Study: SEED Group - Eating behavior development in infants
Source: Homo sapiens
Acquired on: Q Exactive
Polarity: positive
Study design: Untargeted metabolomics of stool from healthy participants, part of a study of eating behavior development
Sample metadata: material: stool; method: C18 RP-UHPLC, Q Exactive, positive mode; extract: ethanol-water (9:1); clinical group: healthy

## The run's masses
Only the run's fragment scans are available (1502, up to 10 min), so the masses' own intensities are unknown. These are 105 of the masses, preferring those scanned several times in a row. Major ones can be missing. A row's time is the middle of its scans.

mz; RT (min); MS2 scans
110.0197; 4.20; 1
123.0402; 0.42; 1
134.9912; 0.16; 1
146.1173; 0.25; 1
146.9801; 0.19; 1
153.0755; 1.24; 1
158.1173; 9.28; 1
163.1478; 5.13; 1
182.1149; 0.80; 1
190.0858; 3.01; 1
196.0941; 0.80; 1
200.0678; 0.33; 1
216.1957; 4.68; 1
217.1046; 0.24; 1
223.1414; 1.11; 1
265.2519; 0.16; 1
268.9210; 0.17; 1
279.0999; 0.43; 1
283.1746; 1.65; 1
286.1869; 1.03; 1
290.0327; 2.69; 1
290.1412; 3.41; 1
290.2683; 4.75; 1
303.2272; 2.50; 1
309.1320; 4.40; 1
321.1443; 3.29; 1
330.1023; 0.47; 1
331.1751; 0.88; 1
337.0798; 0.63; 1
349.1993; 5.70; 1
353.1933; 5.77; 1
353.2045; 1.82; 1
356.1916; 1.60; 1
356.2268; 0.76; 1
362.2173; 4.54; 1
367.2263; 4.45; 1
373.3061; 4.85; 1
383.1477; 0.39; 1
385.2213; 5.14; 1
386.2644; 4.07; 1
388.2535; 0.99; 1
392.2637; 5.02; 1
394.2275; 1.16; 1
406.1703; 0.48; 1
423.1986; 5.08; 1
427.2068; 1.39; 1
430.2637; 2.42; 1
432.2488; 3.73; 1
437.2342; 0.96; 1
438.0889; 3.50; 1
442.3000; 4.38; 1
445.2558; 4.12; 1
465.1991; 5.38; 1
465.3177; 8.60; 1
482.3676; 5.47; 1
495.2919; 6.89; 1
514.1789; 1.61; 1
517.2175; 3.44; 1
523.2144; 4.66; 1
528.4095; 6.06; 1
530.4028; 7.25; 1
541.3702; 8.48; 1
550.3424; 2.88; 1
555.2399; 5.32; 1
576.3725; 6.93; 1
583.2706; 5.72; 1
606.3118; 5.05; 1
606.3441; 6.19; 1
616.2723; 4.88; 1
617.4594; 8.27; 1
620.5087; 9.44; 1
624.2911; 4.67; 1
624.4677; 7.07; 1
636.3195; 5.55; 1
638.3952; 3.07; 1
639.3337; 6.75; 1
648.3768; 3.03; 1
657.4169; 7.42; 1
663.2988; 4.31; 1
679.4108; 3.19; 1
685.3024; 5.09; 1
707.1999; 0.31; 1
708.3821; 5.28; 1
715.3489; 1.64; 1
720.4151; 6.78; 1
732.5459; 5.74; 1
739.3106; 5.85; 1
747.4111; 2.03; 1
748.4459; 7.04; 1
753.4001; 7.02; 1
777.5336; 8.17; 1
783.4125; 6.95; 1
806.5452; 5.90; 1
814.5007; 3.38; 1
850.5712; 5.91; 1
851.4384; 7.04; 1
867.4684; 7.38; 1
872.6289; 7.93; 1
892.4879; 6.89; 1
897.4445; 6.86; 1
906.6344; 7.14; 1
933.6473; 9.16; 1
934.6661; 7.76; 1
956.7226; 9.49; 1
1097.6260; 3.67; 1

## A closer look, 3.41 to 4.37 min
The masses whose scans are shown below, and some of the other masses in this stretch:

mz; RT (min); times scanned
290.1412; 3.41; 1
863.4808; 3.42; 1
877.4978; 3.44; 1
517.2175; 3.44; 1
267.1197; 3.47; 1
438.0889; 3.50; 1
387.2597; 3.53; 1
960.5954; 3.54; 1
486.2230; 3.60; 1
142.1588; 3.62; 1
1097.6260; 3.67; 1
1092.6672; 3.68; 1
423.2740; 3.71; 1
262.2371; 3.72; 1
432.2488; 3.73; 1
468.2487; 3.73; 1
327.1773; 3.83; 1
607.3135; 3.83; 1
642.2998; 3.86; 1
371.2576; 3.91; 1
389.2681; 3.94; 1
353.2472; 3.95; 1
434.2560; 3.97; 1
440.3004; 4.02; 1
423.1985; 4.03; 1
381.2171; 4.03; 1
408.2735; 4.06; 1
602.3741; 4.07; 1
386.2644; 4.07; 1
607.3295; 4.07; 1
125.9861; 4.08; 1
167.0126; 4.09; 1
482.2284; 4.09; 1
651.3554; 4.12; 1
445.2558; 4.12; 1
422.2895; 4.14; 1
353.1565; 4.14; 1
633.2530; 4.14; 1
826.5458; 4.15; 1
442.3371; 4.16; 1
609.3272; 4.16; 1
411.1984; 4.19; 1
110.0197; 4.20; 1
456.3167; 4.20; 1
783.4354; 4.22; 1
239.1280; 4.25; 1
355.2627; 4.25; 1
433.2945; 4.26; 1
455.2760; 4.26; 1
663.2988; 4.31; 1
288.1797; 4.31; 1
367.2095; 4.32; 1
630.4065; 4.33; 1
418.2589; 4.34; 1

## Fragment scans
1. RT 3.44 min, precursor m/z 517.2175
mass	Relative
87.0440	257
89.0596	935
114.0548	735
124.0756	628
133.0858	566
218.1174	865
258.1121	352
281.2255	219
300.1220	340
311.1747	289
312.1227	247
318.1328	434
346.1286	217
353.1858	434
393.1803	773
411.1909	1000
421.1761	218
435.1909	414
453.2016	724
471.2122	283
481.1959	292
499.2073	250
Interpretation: Tentative composition C26H33N2O9+.
Peaks: m/z 87.0440 C4H7O2+; m/z 89.0596 C4H9O2+; m/z 114.0548 C5H8NO2+; m/z 124.0756 C7H10NO+; m/z 218.1174 C13H16NO2+; m/z 258.1121 C15H16NO3+; m/z 281.2255 C21H29+; m/z 300.1220 C17H18NO4+; m/z 311.1747 C19H23N2O2+; m/z 312.1227 C18H18NO4+; m/z 318.1328 C17H20NO5+; m/z 346.1286 C18H20NO6+; m/z 353.1858 C21H25N2O3+; m/z 393.1803 C23H25N2O4+; m/z 411.1909 C23H27N2O5+; m/z 421.1761 C24H25N2O5+; m/z 435.1909 C25H27N2O5+; m/z 453.2016 C25H29N2O6+ (loss of CH2O2 + H2O); m/z 471.2122 C25H31N2O7+ (loss of CH2O2); m/z 481.1959 C26H29N2O7+ (loss of 2 H2O); m/z 499.2073 C26H31N2O8+ (loss of H2O)

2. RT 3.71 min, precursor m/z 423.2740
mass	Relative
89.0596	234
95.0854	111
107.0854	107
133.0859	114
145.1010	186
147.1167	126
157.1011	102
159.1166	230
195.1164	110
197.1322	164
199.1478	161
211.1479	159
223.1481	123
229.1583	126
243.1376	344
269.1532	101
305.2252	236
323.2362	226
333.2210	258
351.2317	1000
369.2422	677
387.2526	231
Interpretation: Likely formula C24H38O6 ([M+H]+, ion C24H39O6+).
Ranked candidates for C24H38O6 [M+H]+: 0.09 CC(CCC(=O)O)C1CCC2C3C(=O)C(O)C4CC(O)CCC4(C)C3CC(O)C12C; 0.08 CC(CCC(=O)O)C1CCC2C3C(O)CC4CC(O)CCC4(C)C3C(=O)C(O)C12C; 0.83 other
Peaks: m/z 95.0854 C7H11+; m/z 107.0854 C8H11+; m/z 145.1010 C11H13+; m/z 147.1167 C11H15+; m/z 157.1011 C12H13+; m/z 159.1166 C12H15+; m/z 195.1164 C15H15+; m/z 197.1322 C15H17+; m/z 199.1478 C15H19+; m/z 211.1479 C16H19+; m/z 223.1481 C17H19+; m/z 229.1583 C16H21O+; m/z 305.2252 C23H29+; m/z 323.2362 C23H31O+; m/z 333.2210 C24H29O+; m/z 351.2317 C24H31O2+; m/z 369.2422 C24H33O3+ (loss of 3 H2O); m/z 387.2526 C24H35O4+ (loss of 2 H2O)

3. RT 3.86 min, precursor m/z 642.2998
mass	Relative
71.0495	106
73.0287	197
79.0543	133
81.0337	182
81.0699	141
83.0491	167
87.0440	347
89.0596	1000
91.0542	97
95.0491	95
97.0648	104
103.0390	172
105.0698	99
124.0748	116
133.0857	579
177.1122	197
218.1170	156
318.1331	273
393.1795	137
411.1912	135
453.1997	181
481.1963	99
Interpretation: By mass alone: 105.0698 C8H9+, 103.0390 C4H7O3+, 97.0648 C6H9O+, 95.0491 C6H7O+, 91.0542 C7H7+, 89.0596 C4H9O2+, 87.0440 C4H7O2+, 83.0491 C5H7O+, 81.0699 C6H9+, 81.0337 C5H5O+, 79.0543 C6H7+, 73.0287 C3H5O2+, 71.0495 C4H7O+. Often a marker: 89.0596 (polyethylene glycol unit); isomers are possible. Formula candidates: C31H49NO11P+, score 0.26. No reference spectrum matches.

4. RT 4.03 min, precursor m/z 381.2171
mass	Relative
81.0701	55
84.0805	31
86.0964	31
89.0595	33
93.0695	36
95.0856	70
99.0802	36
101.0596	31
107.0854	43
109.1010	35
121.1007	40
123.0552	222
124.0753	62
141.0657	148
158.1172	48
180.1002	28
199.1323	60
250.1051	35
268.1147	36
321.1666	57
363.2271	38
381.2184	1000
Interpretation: By mass alone: 158.1172 C8H16NO2+, 141.0657 C6H9N2O2+, 123.0552 C6H7N2O+, 121.1007 C9H13+, 109.1010 C8H13+, 107.0854 C8H11+, 101.0596 C5H9O2+, 95.0856 C7H11+, 93.0695 C7H9+, 89.0595 C4H9O2+, 86.0964 C5H12N+, 84.0805 C5H10N+, 81.0701 C6H9+. Formula candidates: C23H29N2O3+, score 0.32. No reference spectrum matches.

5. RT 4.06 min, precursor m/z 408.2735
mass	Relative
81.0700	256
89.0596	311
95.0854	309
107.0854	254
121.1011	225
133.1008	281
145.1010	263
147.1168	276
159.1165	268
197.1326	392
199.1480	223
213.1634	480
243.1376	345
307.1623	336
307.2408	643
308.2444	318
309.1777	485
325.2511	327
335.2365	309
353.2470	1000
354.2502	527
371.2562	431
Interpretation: By mass alone: 159.1165 C12H15+, 147.1168 C11H15+, 145.1010 C11H13+, 121.1011 C9H13+, 107.0854 C8H11+, 95.0854 C7H11+, 89.0596 C4H9O2+, 81.0700 C6H9+. Often a marker: 89.0596 (polyethylene glycol unit); isomers are possible. Formula: undetermined. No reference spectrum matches.

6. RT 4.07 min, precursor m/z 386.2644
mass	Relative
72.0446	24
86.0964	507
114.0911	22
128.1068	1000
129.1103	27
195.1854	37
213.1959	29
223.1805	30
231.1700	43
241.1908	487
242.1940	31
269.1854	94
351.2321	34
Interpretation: Likely formula C19H35N3O5 ([M+H]+, ion C19H36N3O5+).
Peaks: m/z 86.0964 C5H12N+; m/z 128.1068 C7H14NO+; m/z 231.1700 C11H23N2O3+; m/z 241.1908 C13H25N2O2+; m/z 269.1854 C14H25N2O3+

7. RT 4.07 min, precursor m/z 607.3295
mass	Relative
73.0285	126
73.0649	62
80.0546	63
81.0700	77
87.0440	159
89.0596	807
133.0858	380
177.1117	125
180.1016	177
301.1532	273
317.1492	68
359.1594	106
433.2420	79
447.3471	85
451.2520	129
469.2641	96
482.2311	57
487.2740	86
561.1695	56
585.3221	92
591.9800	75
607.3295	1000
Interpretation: Tentative composition C29H51O13+. A better scan would help confirm this.
Ranked candidates for C29H50O13 [M+H]+: 0.15 O=Cc1ccc(OCCOCCOCCOCCOCCOCCOCCOCCOCCOCCOCCO)cc1; 0.85 other
Peaks: m/z 73.0285 C3H5O2+; m/z 73.0649 C4H9O+; m/z 81.0700 C6H9+; m/z 87.0440 C4H7O2+; m/z 89.0596 C4H9O2+; m/z 177.1117 C8H17O4+; m/z 433.2420 C21H37O9+; m/z 451.2520 C21H39O10+; m/z 469.2641 C21H41O11+; m/z 487.2740 C21H43O12+; m/z 607.3295 C29H51O13+ (precursor)

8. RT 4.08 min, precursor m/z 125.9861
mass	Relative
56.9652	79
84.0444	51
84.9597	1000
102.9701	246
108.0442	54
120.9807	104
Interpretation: Probably not a sample metabolite as such: calcium adduct ion, CaC3H4NO2+.

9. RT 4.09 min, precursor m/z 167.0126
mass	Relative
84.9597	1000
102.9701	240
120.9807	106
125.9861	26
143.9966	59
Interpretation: Reads as inorganic or metal-containing ion.

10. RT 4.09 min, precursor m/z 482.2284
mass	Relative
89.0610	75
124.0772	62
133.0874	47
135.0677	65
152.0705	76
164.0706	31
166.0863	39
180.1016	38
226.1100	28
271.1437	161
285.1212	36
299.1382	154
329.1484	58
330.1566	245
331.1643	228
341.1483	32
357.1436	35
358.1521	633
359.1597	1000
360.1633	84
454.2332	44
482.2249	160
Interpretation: Likely formula C26H31N3O6 ([M+H]+, ion C26H32N3O6+). Likely class: Tetrapyrroles and derivatives.
Peaks: m/z 152.0705 C8H10NO2+; m/z 271.1437 C16H19N2O2+; m/z 299.1382 C17H19N2O3+; m/z 329.1484 C18H21N2O4+; m/z 330.1566 C18H22N2O4+•; m/z 331.1643 C18H23N2O4+; m/z 358.1521 C19H22N2O5+•; m/z 359.1597 C19H23N2O5+; m/z 454.2332 C25H32N3O5+ (loss of CO); m/z 482.2249 C26H32N3O6+ (precursor)

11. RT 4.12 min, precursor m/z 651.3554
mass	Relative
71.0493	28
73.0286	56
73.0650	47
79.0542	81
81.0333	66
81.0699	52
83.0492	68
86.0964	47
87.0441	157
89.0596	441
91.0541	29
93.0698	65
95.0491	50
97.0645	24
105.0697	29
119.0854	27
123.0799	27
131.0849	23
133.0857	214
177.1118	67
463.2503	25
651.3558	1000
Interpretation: By mass alone: 131.0849 C10H11+, 119.0854 C9H11+, 105.0697 C8H9+, 97.0645 C6H9O+, 95.0491 C6H7O+, 93.0698 C7H9+, 91.0541 C7H7+, 89.0596 C4H9O2+, 87.0441 C4H7O2+, 86.0964 C5H12N+, 83.0492 C5H7O+, 81.0699 C6H9+, 81.0333 C5H5O+, 79.0542 C6H7+, 73.0650 C4H9O+, 73.0286 C3H5O2+, 71.0493 C4H7O+. Often a marker: 89.0596 (polyethylene glycol unit); isomers are possible. Formula: undetermined. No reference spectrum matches.

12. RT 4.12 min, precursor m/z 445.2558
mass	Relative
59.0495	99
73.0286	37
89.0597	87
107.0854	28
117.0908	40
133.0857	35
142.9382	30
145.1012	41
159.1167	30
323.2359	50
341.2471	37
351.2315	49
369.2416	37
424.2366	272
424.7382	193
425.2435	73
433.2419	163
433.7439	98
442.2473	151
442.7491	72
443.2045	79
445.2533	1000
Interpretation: Tentative composition C24H38NaO6+. This ion alone may not settle the call.

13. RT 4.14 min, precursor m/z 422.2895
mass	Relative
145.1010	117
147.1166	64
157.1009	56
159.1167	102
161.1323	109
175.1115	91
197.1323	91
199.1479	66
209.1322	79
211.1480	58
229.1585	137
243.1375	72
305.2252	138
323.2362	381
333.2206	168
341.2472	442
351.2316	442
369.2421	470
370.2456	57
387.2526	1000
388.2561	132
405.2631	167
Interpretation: Tentatively 3a-7,12-diketo-cholanic-acid, CC(CCC(=O)O)C1CCC2C3C(=O)CC4CC(O)CCC4(C)C3CC(=O)C12C or a related isomer (C24H36O5, [M+NH4]+). Likely class: Steroids and steroid derivatives.
Ranked candidates for C24H36O5 [M+NH4]+: 0.34 3a-7,12-diketo-cholanic-acid, CC(CCC(=O)O)C1CCC2C3C(=O)CC4CC(O)CCC4(C)C3CC(=O)C12C; 0.05 3alpha-Hydroxy-1,7-dioxo-5beta-cholan-24-oic Acid, CC(CCC(=O)O)C1CCC2C3C(=O)CC4CC(O)CC(=O)C4(C)C3CCC12C; 0.03 CC(CCC(=O)O)C1CCC2C3CC(=O)C4CC(=O)CCC4(C)C3CC(O)C12C; 0.58 other
Peaks: m/z 145.1010 C11H13+; m/z 147.1166 C11H15+; m/z 157.1009 C12H13+; m/z 159.1167 C12H15+; m/z 161.1323 C12H17+; m/z 175.1115 C12H15O+; m/z 197.1323 C15H17+; m/z 199.1479 C15H19+; m/z 209.1322 C16H17+; m/z 211.1480 C16H19+; m/z 229.1585 C16H21O+; m/z 305.2252 C23H29+; m/z 323.2362 C23H31O+; m/z 333.2206 C24H29O+; m/z 341.2472 C23H33O2+; m/z 351.2316 C24H31O2+; m/z 369.2421 C24H33O3+ (loss of 2 H2O + NH3); m/z 387.2526 C24H35O4+ (loss of H2O + NH3); m/z 405.2631 C24H37O5+ (loss of NH3)

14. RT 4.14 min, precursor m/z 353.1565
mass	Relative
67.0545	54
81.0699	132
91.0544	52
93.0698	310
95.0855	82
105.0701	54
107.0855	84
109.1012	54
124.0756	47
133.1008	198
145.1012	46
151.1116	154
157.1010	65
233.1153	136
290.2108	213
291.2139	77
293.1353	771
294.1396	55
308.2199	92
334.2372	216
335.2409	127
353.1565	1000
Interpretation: Likely formula C16H26O7 ([M+Na]+, ion C16H26NaO7+).
Peaks: m/z 67.0545 C5H7+; m/z 81.0699 C6H9+; m/z 91.0544 C7H7+; m/z 93.0698 C7H9+; m/z 95.0855 C7H11+; m/z 105.0701 C8H9+; m/z 107.0855 C8H11+; m/z 109.1012 C8H13+; m/z 145.1012 C11H13+; m/z 151.1116 C10H15O+; m/z 157.1010 C12H13+; m/z 233.1153 C12H18NaO3+; m/z 293.1353 C14H22NaO5+ (loss of C2H4O2); m/z 353.1565 C16H26NaO7+ (precursor)

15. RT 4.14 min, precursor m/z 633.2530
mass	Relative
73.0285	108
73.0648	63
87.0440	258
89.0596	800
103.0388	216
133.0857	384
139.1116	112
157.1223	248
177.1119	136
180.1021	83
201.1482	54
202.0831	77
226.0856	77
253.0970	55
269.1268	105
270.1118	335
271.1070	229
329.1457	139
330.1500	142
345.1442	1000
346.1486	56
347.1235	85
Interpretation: By mass alone: 157.1223 C9H17O2+, 139.1116 C9H15O+, 103.0388 C4H7O3+, 89.0596 C4H9O2+, 87.0440 C4H7O2+, 73.0648 C4H9O+, 73.0285 C3H5O2+. Often a marker: 89.0596 (polyethylene glycol unit); isomers are possible. Formula: undetermined. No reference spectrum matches.

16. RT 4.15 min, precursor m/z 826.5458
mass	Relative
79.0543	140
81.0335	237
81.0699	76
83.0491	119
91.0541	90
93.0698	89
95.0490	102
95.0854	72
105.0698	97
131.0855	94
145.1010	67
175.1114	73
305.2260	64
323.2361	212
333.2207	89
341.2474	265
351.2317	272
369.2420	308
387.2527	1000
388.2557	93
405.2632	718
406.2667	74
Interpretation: Comes out with scan 13, and the two masses fit one molecule, C24H36O5, as [M+NH4]+ there and [2M+NH4]+ here. Tentatively 3a-7,12-diketo-cholanic-acid, CC(CCC(=O)O)C1CCC2C3C(=O)CC4CC(O)CCC4(C)C3CC(=O)C12C or a related isomer (C24H36O5, [2M+NH4]+). This ion alone may not settle the call.
Peaks: m/z 79.0543 C6H7+; m/z 81.0335 C5H5O+; m/z 81.0699 C6H9+; m/z 83.0491 C5H7O+; m/z 91.0541 C7H7+; m/z 93.0698 C7H9+; m/z 95.0490 C6H7O+; m/z 95.0854 C7H11+; m/z 105.0698 C8H9+; m/z 131.0855 C10H11+; m/z 145.1010 C11H13+; m/z 175.1114 C12H15O+; m/z 305.2260 C23H29+; m/z 323.2361 C23H31O+; m/z 333.2207 C24H29O+; m/z 341.2474 C23H33O2+; m/z 351.2317 C24H31O2+; m/z 369.2420 C24H33O3+; m/z 387.2527 C24H35O4+; m/z 405.2632 C24H37O5+

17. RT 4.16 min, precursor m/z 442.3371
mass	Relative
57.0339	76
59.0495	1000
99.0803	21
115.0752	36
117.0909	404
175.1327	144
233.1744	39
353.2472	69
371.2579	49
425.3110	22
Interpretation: Likely PPG (7), CC(O)COC(C)COC(C)COC(C)COC(C)COC(C)COC(C)CO (C21H44O8, [M+NH4]+). Likely class: Organooxygen compounds.
Ranked candidates for C21H44O8 [M+NH4]+: 0.86 PPG (7), CC(O)COC(C)COC(C)COC(C)COC(C)COC(C)COC(C)CO; 0.03 CC(O)COCC(C)OCC(C)OCC(C)OCC(C)OCC(C)OCC(C)O; 0.11 other
Peaks: m/z 57.0339 C3H5O+; m/z 59.0495 C3H7O+; m/z 117.0909 C6H13O2+; m/z 175.1327 C9H19O3+

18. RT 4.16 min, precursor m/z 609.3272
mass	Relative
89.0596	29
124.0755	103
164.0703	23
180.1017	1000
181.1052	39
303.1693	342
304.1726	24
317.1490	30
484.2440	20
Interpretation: Tentative composition C33H45N4O7+. Likely class: Tetrapyrroles and derivatives.
Peaks: m/z 124.0755 C7H10NO+; m/z 180.1017 C10H14NO2+; m/z 303.1693 C17H23N2O3+

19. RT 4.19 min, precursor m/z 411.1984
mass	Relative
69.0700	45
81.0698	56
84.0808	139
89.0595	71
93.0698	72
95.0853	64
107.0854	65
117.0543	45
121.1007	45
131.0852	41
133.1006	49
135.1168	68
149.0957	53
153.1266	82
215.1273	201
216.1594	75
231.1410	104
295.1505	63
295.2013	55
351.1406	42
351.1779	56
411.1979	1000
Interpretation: Mass differences fit C2H4O2 to 351.1779. By mass alone: 135.1168 C10H15+, 131.0852 C10H11+, 121.1007 C9H13+, 117.0543 C5H9O3+, 107.0854 C8H11+, 95.0853 C7H11+, 93.0698 C7H9+, 89.0595 C4H9O2+, 84.0808 C5H10N+, 81.0698 C6H9+, 69.0700 C5H9+. Often a marker: 89.0595 (polyethylene glycol unit), 84.0808 (lysine or pipecolate immonium); isomers are possible. Formula candidates: C17H35N2O5S2+, score 0.12. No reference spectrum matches.

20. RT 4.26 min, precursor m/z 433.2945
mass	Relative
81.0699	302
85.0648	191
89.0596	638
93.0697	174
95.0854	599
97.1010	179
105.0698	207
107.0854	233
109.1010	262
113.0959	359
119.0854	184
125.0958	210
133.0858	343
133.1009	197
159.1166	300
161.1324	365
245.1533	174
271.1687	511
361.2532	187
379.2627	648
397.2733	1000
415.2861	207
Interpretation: Ion formula C26H41O5+; adduct and structure open.
Peaks: m/z 81.0699 C6H9+; m/z 85.0648 C5H9O+; m/z 93.0697 C7H9+; m/z 95.0854 C7H11+; m/z 97.1010 C7H13+; m/z 105.0698 C8H9+; m/z 107.0854 C8H11+; m/z 109.1010 C8H13+; m/z 113.0959 C7H13O+; m/z 119.0854 C9H11+; m/z 125.0958 C8H13O+; m/z 159.1166 C12H15+; m/z 161.1324 C12H17+; m/z 245.1533 C16H21O2+; m/z 271.1687 C18H23O2+; m/z 361.2532 C26H33O+; m/z 379.2627 C26H35O2+ (loss of 3 H2O); m/z 397.2733 C26H37O3+ (loss of 2 H2O)

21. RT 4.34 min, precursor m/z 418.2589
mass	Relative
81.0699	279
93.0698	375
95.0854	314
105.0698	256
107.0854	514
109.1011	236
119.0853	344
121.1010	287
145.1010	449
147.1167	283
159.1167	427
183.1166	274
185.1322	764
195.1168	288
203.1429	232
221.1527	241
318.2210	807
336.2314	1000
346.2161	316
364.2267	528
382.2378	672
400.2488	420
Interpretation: Likely formula C24H35NO5 ([M+H]+, ion C24H36NO5+).
Peaks: m/z 81.0699 C6H9+; m/z 93.0698 C7H9+; m/z 95.0854 C7H11+; m/z 105.0698 C8H9+; m/z 107.0854 C8H11+; m/z 109.1011 C8H13+; m/z 119.0853 C9H11+; m/z 121.1010 C9H13+; m/z 145.1010 C11H13+; m/z 147.1167 C11H15+; m/z 159.1167 C12H15+; m/z 183.1166 C14H15+; m/z 185.1322 C14H17+; m/z 195.1168 C15H15+; m/z 203.1429 C14H19O+; m/z 221.1527 C14H21O2+; m/z 318.2210 C23H28N+; m/z 336.2314 C23H30NO+; m/z 346.2161 C24H28NO+; m/z 364.2267 C24H30NO2+ (loss of 3 H2O); m/z 382.2378 C24H32NO3+ (loss of 2 H2O); m/z 400.2488 C24H34NO4+ (loss of H2O)

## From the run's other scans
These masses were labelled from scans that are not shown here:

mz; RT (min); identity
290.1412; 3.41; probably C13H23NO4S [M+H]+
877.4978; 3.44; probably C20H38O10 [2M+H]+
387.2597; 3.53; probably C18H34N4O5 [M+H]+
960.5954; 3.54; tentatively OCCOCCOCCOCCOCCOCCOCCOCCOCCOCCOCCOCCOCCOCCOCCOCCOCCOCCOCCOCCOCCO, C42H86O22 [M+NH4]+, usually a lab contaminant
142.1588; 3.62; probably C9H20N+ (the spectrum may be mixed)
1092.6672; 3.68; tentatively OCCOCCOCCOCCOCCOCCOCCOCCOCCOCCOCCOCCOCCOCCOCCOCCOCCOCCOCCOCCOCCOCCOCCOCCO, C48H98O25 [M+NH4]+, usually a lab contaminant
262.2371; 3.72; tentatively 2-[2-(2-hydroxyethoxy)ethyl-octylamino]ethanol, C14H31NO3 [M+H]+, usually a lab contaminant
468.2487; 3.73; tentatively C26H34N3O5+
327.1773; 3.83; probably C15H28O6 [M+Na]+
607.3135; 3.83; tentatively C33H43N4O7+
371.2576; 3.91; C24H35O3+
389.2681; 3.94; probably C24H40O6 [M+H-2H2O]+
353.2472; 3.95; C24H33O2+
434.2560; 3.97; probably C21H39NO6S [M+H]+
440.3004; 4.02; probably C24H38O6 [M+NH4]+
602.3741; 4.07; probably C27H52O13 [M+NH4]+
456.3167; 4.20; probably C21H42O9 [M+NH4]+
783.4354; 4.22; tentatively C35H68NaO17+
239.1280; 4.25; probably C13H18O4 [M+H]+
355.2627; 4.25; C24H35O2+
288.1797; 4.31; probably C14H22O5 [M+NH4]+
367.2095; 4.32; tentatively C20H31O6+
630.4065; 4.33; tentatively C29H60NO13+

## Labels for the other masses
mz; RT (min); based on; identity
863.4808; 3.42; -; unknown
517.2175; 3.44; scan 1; tentatively C26H33N2O9+
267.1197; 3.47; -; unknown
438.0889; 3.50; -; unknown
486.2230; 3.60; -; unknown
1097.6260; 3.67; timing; probably [M+Na]+ of the molecule that gives 1092.6672 (C48H98O25), usually a lab contaminant
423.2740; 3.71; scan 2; probably C24H38O6 [M+H]+
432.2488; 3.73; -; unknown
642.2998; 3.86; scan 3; unknown
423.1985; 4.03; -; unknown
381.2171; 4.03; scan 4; unknown
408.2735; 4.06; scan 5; unknown
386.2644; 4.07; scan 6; probably C19H35N3O5 [M+H]+
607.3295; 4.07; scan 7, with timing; tentatively C29H51O13+, though it may just be [M+Na]+ of the molecule that gives 602.3741 (C27H52O13)
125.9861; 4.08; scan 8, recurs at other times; probably a calcium adduct ion (perhaps background, or a peak's tail)
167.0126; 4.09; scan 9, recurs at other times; probably an inorganic or metal-containing ion (perhaps background, or a peak's tail)
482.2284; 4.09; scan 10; probably C26H31N3O6 [M+H]+
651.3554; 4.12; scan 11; unknown
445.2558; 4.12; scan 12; tentatively C24H38NaO6+
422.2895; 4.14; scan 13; tentatively 3a-7,12-diketo-cholanic-acid or an isomer, C24H36O5 [M+NH4]+
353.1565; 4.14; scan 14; probably C16H26O7 [M+Na]+
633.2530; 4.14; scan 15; unknown
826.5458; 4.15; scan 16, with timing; probably [2M+NH4]+ of the molecule that gives 422.2895 (tentatively 3a-7,12-diketo-cholanic-acid or an isomer)
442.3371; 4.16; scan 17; likely PPG (7), C21H44O8 [M+NH4]+, usually a lab contaminant
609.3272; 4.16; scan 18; tentatively C33H45N4O7+
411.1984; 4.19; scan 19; unknown
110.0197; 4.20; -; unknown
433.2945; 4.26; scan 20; C26H41O5+
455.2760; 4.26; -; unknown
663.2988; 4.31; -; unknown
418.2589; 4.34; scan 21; probably C24H35NO5 [M+H]+

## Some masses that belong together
- At 3.68 min, 2 masses probably come from one molecule, tentatively OCCOCCOCCOCCOCCOCCOCCOCCOCCOCCOCCOCCOCCOCCOCCOCCOCCOCCOCCOCCOCCOCCOCCOCCO (C48H98O25), usually a lab contaminant: 1092.6672 [M+NH4]+ and 1097.6260 [M+Na]+.
- At 4.14 min, 2 masses probably come from one molecule, tentatively 3a-7,12-diketo-cholanic-acid or an isomer (C24H36O5): 422.2895 [M+NH4]+ and 826.5458 [2M+NH4]+.